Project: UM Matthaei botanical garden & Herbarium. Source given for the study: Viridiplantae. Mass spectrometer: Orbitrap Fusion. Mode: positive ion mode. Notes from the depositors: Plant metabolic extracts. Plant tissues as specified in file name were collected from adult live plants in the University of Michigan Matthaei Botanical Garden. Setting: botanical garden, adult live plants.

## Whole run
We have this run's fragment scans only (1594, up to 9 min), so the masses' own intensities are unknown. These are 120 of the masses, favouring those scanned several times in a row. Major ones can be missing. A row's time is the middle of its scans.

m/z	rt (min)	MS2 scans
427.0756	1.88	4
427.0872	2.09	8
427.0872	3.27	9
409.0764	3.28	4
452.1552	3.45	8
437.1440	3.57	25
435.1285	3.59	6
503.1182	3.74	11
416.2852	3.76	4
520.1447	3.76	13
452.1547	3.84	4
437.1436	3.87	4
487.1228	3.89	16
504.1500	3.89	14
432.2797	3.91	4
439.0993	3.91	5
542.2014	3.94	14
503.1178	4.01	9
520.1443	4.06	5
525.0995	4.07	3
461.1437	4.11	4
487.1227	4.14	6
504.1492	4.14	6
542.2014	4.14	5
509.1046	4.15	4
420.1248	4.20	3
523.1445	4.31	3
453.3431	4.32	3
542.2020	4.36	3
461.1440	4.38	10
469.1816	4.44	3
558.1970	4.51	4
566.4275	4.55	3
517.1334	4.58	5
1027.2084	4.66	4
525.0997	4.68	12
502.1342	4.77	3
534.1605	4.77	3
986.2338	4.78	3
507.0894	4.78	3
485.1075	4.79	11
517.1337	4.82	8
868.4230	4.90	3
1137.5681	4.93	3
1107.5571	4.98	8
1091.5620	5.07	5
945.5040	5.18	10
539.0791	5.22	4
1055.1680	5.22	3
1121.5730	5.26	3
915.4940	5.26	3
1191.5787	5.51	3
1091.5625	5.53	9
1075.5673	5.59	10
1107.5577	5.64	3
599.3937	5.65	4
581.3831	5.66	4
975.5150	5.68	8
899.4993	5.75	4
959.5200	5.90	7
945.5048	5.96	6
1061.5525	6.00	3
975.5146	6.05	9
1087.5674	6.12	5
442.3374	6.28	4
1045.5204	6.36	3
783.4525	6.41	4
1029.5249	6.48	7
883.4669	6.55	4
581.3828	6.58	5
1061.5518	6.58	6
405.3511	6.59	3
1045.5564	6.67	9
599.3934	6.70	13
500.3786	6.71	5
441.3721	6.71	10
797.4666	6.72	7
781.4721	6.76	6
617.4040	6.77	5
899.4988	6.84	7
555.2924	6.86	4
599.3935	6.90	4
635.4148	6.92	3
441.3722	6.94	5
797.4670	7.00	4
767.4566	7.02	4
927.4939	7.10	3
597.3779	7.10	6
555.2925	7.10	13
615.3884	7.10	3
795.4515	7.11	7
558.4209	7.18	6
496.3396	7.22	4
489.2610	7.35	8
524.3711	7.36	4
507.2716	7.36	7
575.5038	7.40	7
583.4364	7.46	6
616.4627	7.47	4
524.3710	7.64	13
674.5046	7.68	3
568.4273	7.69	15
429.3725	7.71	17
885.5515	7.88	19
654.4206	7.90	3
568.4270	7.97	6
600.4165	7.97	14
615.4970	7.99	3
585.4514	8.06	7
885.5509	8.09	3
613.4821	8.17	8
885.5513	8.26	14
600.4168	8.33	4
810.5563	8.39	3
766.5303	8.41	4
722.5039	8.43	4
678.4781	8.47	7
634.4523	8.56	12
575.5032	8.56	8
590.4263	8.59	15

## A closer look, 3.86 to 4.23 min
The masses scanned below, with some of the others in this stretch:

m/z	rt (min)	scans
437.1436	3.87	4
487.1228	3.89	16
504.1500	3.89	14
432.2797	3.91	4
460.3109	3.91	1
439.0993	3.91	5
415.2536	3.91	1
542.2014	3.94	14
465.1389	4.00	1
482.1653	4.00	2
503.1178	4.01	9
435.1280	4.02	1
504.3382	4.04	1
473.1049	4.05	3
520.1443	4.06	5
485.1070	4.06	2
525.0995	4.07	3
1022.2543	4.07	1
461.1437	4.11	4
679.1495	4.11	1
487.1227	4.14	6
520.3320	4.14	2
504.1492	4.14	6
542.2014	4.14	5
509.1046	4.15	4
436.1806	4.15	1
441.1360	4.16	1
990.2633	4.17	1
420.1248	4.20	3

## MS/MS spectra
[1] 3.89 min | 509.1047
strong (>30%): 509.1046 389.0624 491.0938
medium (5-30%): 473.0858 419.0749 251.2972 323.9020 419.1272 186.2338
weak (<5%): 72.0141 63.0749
Ion formula probably C24H22NaO11+.
Assigned peaks: 389.0624 C20H14NaO7+; 491.0938 C24H20NaO10+; 509.1046 C24H22NaO11+ (precursor)

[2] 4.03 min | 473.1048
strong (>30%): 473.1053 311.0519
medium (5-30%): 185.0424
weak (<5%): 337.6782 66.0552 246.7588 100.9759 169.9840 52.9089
Composition C21H22NaO11+; not identified further.
Assigned peaks: 185.0424 C6H10NaO5+; 311.0519 C15H12NaO6+; 473.1053 C21H22NaO11+ (precursor)
Ranked candidates for C21H22O11 [M+Na]+: Hovetrichoside C, O=C1c2c(OC3OC(CO)C(O)C(O)C3O)cc(O)cc2OC1(O)Cc1ccc(O)cc1 14%; Maesopsin 6-glucopyranoside, O=C1c2c(O)cc(OC3OC(CO)C(O)C(O)C3O)cc2OC1(O)Cc1ccc(O)cc1 8%; none of these 78%

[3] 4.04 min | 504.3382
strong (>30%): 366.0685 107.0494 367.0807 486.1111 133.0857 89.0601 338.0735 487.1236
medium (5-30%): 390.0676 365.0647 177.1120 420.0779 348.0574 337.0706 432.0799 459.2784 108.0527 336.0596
Composition C22H50NO11+; not identified further. A better scan would help confirm this. Some main peaks are unassigned, so the spectrum may be mixed.

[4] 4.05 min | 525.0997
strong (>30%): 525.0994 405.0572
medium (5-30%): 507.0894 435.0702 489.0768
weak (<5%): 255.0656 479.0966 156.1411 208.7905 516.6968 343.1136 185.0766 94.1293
Likely formula C24H22O12 ([M+Na]+, ion C24H22NaO12+).
Assigned peaks: 255.0656 C15H11O4+; 405.0572 C20H14NaO8+; 479.0966 C23H20NaO10+; 507.0894 C24H20NaO11+; 525.0994 C24H22NaO12+ (precursor)

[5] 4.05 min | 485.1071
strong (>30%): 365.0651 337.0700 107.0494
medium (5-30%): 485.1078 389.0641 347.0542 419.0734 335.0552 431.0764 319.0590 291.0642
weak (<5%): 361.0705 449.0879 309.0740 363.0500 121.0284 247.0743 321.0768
Composition C24H21O11+; not identified further.
Assigned peaks: 107.0494 C7H7O+; 291.0642 C18H11O4+; 319.0590 C19H11O5+; 335.0552 C19H11O6+; 337.0700 C19H13O6+; 347.0542 C20H11O6+; 361.0705 C21H13O6+; 365.0651 C20H13O7+; 389.0641 C22H13O7+; 431.0764 C24H15O8+; 449.0879 C24H17O9+; 485.1078 C24H21O11+ (precursor)

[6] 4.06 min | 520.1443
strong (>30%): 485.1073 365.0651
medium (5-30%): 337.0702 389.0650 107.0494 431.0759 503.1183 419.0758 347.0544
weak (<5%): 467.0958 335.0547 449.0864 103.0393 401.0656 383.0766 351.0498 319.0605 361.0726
Comes out with scan 4, and the two masses fit one molecule, C24H22O12, as [M+Na]+ there and [M+NH4]+ here. So this ion is probably C24H26NO12+.
Assigned peaks: 107.0494 C7H7O+; 337.0702 C19H13O6+; 389.0650 C22H13O7+; 419.0758 C23H15O8+; 431.0759 C24H15O8+; 485.1073 C24H21O11+; 503.1183 C24H23O12+

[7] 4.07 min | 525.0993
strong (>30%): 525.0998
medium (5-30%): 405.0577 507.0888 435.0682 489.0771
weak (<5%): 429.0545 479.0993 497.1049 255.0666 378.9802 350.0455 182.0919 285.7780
Likely formula C24H22O12 ([M+Na]+, ion C24H22NaO12+).
Assigned peaks: 405.0577 C20H14NaO8+; 435.0682 C21H16NaO9+; 497.1049 C23H22NaO11+; 507.0888 C24H20NaO11+; 525.0998 C24H22NaO12+ (precursor)

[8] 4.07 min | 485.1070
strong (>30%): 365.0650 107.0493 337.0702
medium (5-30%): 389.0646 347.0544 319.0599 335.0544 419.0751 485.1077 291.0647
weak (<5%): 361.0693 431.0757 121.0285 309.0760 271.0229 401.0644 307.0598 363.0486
Composition C24H21O11+; not identified further.
Assigned peaks: 107.0493 C7H7O+; 121.0285 C7H5O2+; 291.0647 C18H11O4+; 309.0760 C18H13O5+; 319.0599 C19H11O5+; 335.0544 C19H11O6+; 337.0702 C19H13O6+; 347.0544 C20H11O6+; 361.0693 C21H13O6+; 365.0650 C20H13O7+; 389.0646 C22H13O7+; 419.0751 C23H15O8+; 431.0757 C24H15O8+; 485.1077 C24H21O11+ (precursor)

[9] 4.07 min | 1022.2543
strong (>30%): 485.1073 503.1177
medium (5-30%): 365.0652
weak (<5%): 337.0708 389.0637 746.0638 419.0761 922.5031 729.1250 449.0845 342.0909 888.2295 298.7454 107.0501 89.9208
Likely formula C24H22O12 ([2M+NH4]+, ion C48H48NO24+). This ion alone may not settle the call.
Assigned peaks: 365.0652 C20H13O7+; 485.1073 C24H21O11+; 503.1177 C24H23O12+

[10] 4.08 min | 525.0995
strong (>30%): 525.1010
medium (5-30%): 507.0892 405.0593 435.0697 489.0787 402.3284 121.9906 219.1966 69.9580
Likely formula C24H22O12 ([M+Na]+, ion C24H22NaO12+).
Assigned peaks: 507.0892 C24H20NaO11+; 525.1010 C24H22NaO12+ (precursor)

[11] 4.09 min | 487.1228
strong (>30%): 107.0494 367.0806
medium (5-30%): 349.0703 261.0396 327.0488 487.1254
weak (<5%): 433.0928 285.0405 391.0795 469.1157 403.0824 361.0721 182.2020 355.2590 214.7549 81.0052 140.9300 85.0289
Composition C24H23O11+; not identified further.
Assigned peaks: 107.0494 C7H7O+; 261.0396 C13H9O6+; 327.0488 C17H11O7+; 349.0703 C20H13O6+; 367.0806 C20H15O7+; 487.1254 C24H23O11+ (precursor)

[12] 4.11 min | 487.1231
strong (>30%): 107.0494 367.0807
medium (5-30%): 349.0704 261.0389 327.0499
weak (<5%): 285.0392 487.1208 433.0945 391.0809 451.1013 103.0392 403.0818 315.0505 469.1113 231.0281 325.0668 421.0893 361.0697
Composition C24H23O11+; not identified further.
Assigned peaks: 107.0494 C7H7O+; 261.0389 C13H9O6+; 327.0499 C17H11O7+; 349.0704 C20H13O6+; 367.0807 C20H15O7+; 487.1208 C24H23O11+ (precursor)

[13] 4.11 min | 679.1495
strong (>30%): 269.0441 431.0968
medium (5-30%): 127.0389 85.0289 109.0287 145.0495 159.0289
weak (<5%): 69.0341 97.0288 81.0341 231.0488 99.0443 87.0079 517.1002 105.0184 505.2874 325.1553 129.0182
Likely formula C30H30O18 ([M+H]+, ion C30H31O18+). Likely class: Isoflavonoids.
Assigned peaks: 69.0341 C4H5O+; 85.0289 C4H5O2+; 97.0288 C5H5O2+; 109.0287 C6H5O2+; 127.0389 C6H7O3+; 145.0495 C6H9O4+; 159.0289 C6H7O5+; 269.0441 C15H9O5+; 431.0968 C21H19O10+
Ranked candidates for C30H30O18 [M+H]+: O=C(O)CC(=O)OCC1OC(OCC2OC(Oc3ccc4c(c3)oc(=O)c3c5ccc(O)cc5oc43)C(O)C(O)C2O)C(O)C(O)C1O (in silico) 8%; O=C(O)CC(=O)OCC1OC(Oc2ccc3c(c2)oc(=O)c2c4ccc(OC5OC(CO)C(O)C(O)C5O)cc4oc32)C(O)C(O)C1O (in silico) 5%; O=C(O)CC(=O)OCC1OC(Oc2ccc3c(c2)oc2c4ccc(OC5OC(CO)C(O)C(O)C5O)cc4oc(=O)c32)C(O)C(O)C1O (in silico) 5%; none of these 82%

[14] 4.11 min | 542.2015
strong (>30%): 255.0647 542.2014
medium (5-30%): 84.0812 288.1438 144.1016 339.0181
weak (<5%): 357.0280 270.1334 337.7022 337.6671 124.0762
Likely formula C28H31NO10 ([M+H]+, ion C28H32NO10+).
Assigned peaks: 84.0812 C5H10N+; 144.1016 C7H14NO2+; 255.0647 C15H11O4+; 288.1438 C13H22NO6+; 542.2014 C28H32NO10+ (precursor)

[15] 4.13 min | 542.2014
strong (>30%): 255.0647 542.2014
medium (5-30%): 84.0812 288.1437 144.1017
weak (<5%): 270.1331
Composition C28H32NO10+; not identified further.
Assigned peaks: 84.0812 C5H10N+; 144.1017 C7H14NO2+; 255.0647 C15H11O4+; 288.1437 C13H22NO6+; 542.2014 C28H32NO10+ (precursor)

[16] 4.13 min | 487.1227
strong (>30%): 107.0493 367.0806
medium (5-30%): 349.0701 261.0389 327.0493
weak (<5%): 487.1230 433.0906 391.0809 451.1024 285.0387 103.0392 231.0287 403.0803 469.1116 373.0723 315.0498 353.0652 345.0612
Composition C24H23O11+; not identified further.
Assigned peaks: 107.0493 C7H7O+; 261.0389 C13H9O6+; 327.0493 C17H11O7+; 349.0701 C20H13O6+; 367.0806 C20H15O7+; 433.0906 C24H17O8+; 487.1230 C24H23O11+ (precursor)

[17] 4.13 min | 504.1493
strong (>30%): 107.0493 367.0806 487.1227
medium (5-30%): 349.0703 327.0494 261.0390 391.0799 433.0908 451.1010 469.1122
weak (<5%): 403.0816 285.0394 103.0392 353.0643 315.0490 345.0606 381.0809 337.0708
Best formula C24H22O11 as [M+NH4]+; not identified further.
Assigned peaks: 107.0493 C7H7O+; 261.0390 C13H9O6+; 327.0494 C17H11O7+; 367.0806 C20H15O7+; 391.0799 C22H15O7+; 403.0816 C23H15O7+; 433.0908 C24H17O8+; 451.1010 C24H19O9+; 469.1122 C24H21O10+; 487.1227 C24H23O11+

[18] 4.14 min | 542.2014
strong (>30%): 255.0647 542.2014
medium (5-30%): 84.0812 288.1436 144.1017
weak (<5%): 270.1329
Composition C28H32NO10+; not identified further. Likely class: Isoflavonoids.
Assigned peaks: 84.0812 C5H10N+; 144.1017 C7H14NO2+; 255.0647 C15H11O4+; 288.1436 C13H22NO6+; 542.2014 C28H32NO10+ (precursor)

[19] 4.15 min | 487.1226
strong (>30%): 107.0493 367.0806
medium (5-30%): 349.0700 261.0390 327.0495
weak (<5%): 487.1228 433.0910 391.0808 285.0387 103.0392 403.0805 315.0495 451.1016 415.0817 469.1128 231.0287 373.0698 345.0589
Appears at about the same time as scan 17, and together they fit one molecule, C24H22O11, as [M+NH4]+ there and [M+H]+ here. That would make the ion C24H23O11+.
Assigned peaks: 107.0493 C7H7O+; 261.0390 C13H9O6+; 327.0495 C17H11O7+; 349.0700 C20H13O6+; 367.0806 C20H15O7+; 487.1228 C24H23O11+ (precursor)

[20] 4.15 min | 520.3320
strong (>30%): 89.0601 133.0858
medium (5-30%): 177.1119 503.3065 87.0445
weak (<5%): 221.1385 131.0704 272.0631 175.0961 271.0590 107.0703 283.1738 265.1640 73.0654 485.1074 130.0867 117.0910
Neutral formula C22H46O12 ([M+NH4]+); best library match undecaethylene glycol, SMILES OCCOCCOCCOCCOCCOCCOCCOCCOCCOCCOCCO. A positional isomer or stereoisomer could give the same spectrum.
Assigned peaks: 73.0654 C4H9O+; 87.0445 C4H7O2+; 89.0601 C4H9O2+ from *CCOCCO; 131.0704 C6H11O3+; 133.0858 C6H13O3+ from *CCOCCOCCO; 175.0961 C8H15O4+; 177.1119 C8H17O4+ from *CCOCCOCCOCCO; 221.1385 C10H21O5+ from *CCOCCOCCOCCOCCO; 503.3065 C22H47O12+

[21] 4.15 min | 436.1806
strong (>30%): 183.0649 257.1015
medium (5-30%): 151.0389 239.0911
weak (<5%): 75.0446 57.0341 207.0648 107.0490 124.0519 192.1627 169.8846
Likely formula C18H26O11 ([M+NH4]+, ion C18H30NO11+).
Assigned peaks: 75.0446 C3H7O2+; 151.0389 C8H7O3+; 183.0649 C9H11O4+; 239.0911 C12H15O5+; 257.1015 C12H17O6+

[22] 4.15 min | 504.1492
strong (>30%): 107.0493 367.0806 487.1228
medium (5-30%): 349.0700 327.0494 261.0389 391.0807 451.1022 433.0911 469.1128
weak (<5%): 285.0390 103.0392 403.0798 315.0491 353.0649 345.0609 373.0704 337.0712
Ranked ion formulas (unconfirmed): C24H26NO11+ 0.85. If right, neutral C24H22O11, [M+NH4]+. Assuming C24H26NO11+: assigned product ions: 487.1228 C24H23O11+, 469.1128 C24H21O10+, 451.1022 C24H19O9+, 433.0911 C24H17O8+, 391.0807 C22H15O7+, 367.0806 C20H15O7+, 327.0494 C17H11O7+, 261.0389 C13H9O6+, 107.0493 C7H7O+. Neutral losses: NH3 to 487.1228.

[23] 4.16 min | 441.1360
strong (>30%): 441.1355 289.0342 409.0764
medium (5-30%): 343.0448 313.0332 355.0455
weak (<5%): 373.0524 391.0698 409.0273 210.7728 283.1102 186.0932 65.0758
Comes out with scan 21, and the two masses fit one molecule, C18H26O11, as [M+NH4]+ there and [M+Na]+ here. That would make the ion C18H26NaO11+.

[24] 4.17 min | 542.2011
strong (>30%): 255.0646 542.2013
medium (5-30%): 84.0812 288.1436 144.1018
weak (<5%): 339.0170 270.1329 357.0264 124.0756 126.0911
Likely formula C28H31NO10 ([M+H]+, ion C28H32NO10+).
Assigned peaks: 84.0812 C5H10N+; 144.1018 C7H14NO2+; 255.0646 C15H11O4+; 288.1436 C13H22NO6+; 542.2013 C28H32NO10+ (precursor)

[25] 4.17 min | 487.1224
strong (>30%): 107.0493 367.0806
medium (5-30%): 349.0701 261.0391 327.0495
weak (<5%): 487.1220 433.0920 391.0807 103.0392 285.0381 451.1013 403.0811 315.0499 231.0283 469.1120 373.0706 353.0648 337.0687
Elutes with scan 17, and together they fit one molecule, C24H22O11, as [M+NH4]+ there and [M+H]+ here. The ion is then C24H23O11+.
Assigned peaks: 107.0493 C7H7O+; 261.0391 C13H9O6+; 327.0495 C17H11O7+; 349.0701 C20H13O6+; 367.0806 C20H15O7+; 487.1220 C24H23O11+ (precursor)

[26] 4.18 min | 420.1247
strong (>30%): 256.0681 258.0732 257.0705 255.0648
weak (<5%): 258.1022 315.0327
Formula C21H19F2NO6 ([M+H]+), rings plus double bonds: 12. No structure assigned.
Assigned peaks: 255.0648 C15H11O4+; 256.0681 C19H9F+•; 258.0732 C15H10F2NO+

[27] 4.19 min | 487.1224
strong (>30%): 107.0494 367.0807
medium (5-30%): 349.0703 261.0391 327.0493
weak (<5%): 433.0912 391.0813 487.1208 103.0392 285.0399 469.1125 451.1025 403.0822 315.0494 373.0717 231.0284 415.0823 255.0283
Elutes with scan 17, and the two masses fit one molecule, C24H22O11, as [M+NH4]+ there and [M+H]+ here. That would make the ion C24H23O11+.
Assigned peaks: 107.0494 C7H7O+; 261.0391 C13H9O6+; 327.0493 C17H11O7+; 349.0703 C20H13O6+; 367.0807 C20H15O7+; 433.0912 C24H17O8+; 487.1208 C24H23O11+ (precursor)

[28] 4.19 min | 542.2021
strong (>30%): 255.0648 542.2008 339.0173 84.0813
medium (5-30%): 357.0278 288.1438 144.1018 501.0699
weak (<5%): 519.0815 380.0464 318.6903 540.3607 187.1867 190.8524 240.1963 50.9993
Likely formula C28H31NO10 ([M+H]+, ion C28H32NO10+).
Assigned peaks: 84.0813 C5H10N+; 144.1018 C7H14NO2+; 255.0648 C15H11O4+; 288.1438 C13H22NO6+; 542.2008 C28H32NO10+ (precursor)

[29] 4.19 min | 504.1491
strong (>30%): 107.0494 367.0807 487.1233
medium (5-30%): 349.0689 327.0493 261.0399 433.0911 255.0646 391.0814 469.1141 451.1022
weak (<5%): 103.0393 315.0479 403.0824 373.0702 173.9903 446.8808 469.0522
Level 4: C24H22O11 | [M+NH4]+.
Assigned peaks: 103.0393 C4H7O3+; 107.0494 C7H7O+; 255.0646 C15H11O4+; 261.0399 C13H9O6+; 327.0493 C17H11O7+; 367.0807 C20H15O7+; 391.0814 C22H15O7+; 433.0911 C24H17O8+; 451.1022 C24H19O9+; 469.1141 C24H21O10+; 487.1233 C24H23O11+

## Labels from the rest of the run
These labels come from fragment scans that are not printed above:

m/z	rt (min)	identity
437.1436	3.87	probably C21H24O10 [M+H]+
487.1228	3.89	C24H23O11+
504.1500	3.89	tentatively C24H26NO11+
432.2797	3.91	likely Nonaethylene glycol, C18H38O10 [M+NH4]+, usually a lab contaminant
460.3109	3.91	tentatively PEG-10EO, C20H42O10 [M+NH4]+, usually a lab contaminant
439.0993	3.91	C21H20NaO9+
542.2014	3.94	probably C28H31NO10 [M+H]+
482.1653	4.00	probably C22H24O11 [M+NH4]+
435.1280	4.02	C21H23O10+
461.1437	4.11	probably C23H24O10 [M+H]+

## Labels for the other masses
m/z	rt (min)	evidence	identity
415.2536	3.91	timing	probably [M+H]+ of the molecule that gives 432.2797 (likely Nonaethylene glycol), usually a lab contaminant
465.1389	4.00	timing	probably [M+H]+ of the molecule that gives 482.1653 (C22H24O11)
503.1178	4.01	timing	probably [M+H]+ of the molecule that gives 525.0995 (C24H22O12)
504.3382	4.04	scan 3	probably C22H50NO11+ (the spectrum may be mixed)
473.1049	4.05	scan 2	C21H22NaO11+
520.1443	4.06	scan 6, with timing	probably [M+NH4]+ of the molecule that gives 525.0995 (C24H22O12)
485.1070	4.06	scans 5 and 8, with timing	probably [M+H-H2O]+ of the molecule that gives 1022.2543 (C24H22O12)
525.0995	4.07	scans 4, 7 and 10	probably C24H22O12 [M+Na]+
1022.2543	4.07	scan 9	probably C24H22O12 [2M+NH4]+
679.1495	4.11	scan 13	probably C30H30O18 [M+H]+
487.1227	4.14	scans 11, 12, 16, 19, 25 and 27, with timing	probably [M+H]+ of the molecule that gives 504.1492 (C24H22O11)
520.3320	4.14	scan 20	putatively undecaethylene glycol, C22H46O12 [M+NH4]+, usually a lab contaminant
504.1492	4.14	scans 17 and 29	probably C24H22O11 [M+NH4]+
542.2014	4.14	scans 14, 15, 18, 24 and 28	probably C28H31NO10 [M+H]+
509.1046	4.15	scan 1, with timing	probably [M+Na]+ of the molecule that gives 504.1492 (C24H22O11)
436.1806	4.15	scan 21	probably C18H26O11 [M+NH4]+
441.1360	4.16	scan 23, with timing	probably [M+Na]+ of the molecule that gives 436.1806 (C18H26O11)
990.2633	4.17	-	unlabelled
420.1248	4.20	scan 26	probably C21H19F2NO6 [M+H]+

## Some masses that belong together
- At 3.91 min, 2 masses probably come from one molecule, likely Nonaethylene glycol (C18H38O10), usually a lab contaminant: 432.2797 [M+NH4]+ and 415.2536 [M+H]+.
- At 4.00 min, 2 masses probably come from one molecule, C22H24O11: 482.1653 [M+NH4]+ and 465.1389 [M+H]+.
- At 4.07 min, 3 masses probably come from one molecule, C24H22O12: 525.0995 [M+Na]+, 503.1178 [M+H]+ and 520.1443 [M+NH4]+.
- At 4.07 min, 2 masses probably come from one molecule, C24H22O12: 1022.2543 [2M+NH4]+ and 485.1070 [M+H-H2O]+.
- At 4.14 min, 3 masses probably come from one molecule, C24H22O11: 504.1492 [M+NH4]+, 487.1227 [M+H]+ and 509.1046 [M+Na]+.
- At 4.15 min, 2 masses probably come from one molecule, C18H26O11: 436.1806 [M+NH4]+ and 441.1360 [M+Na]+.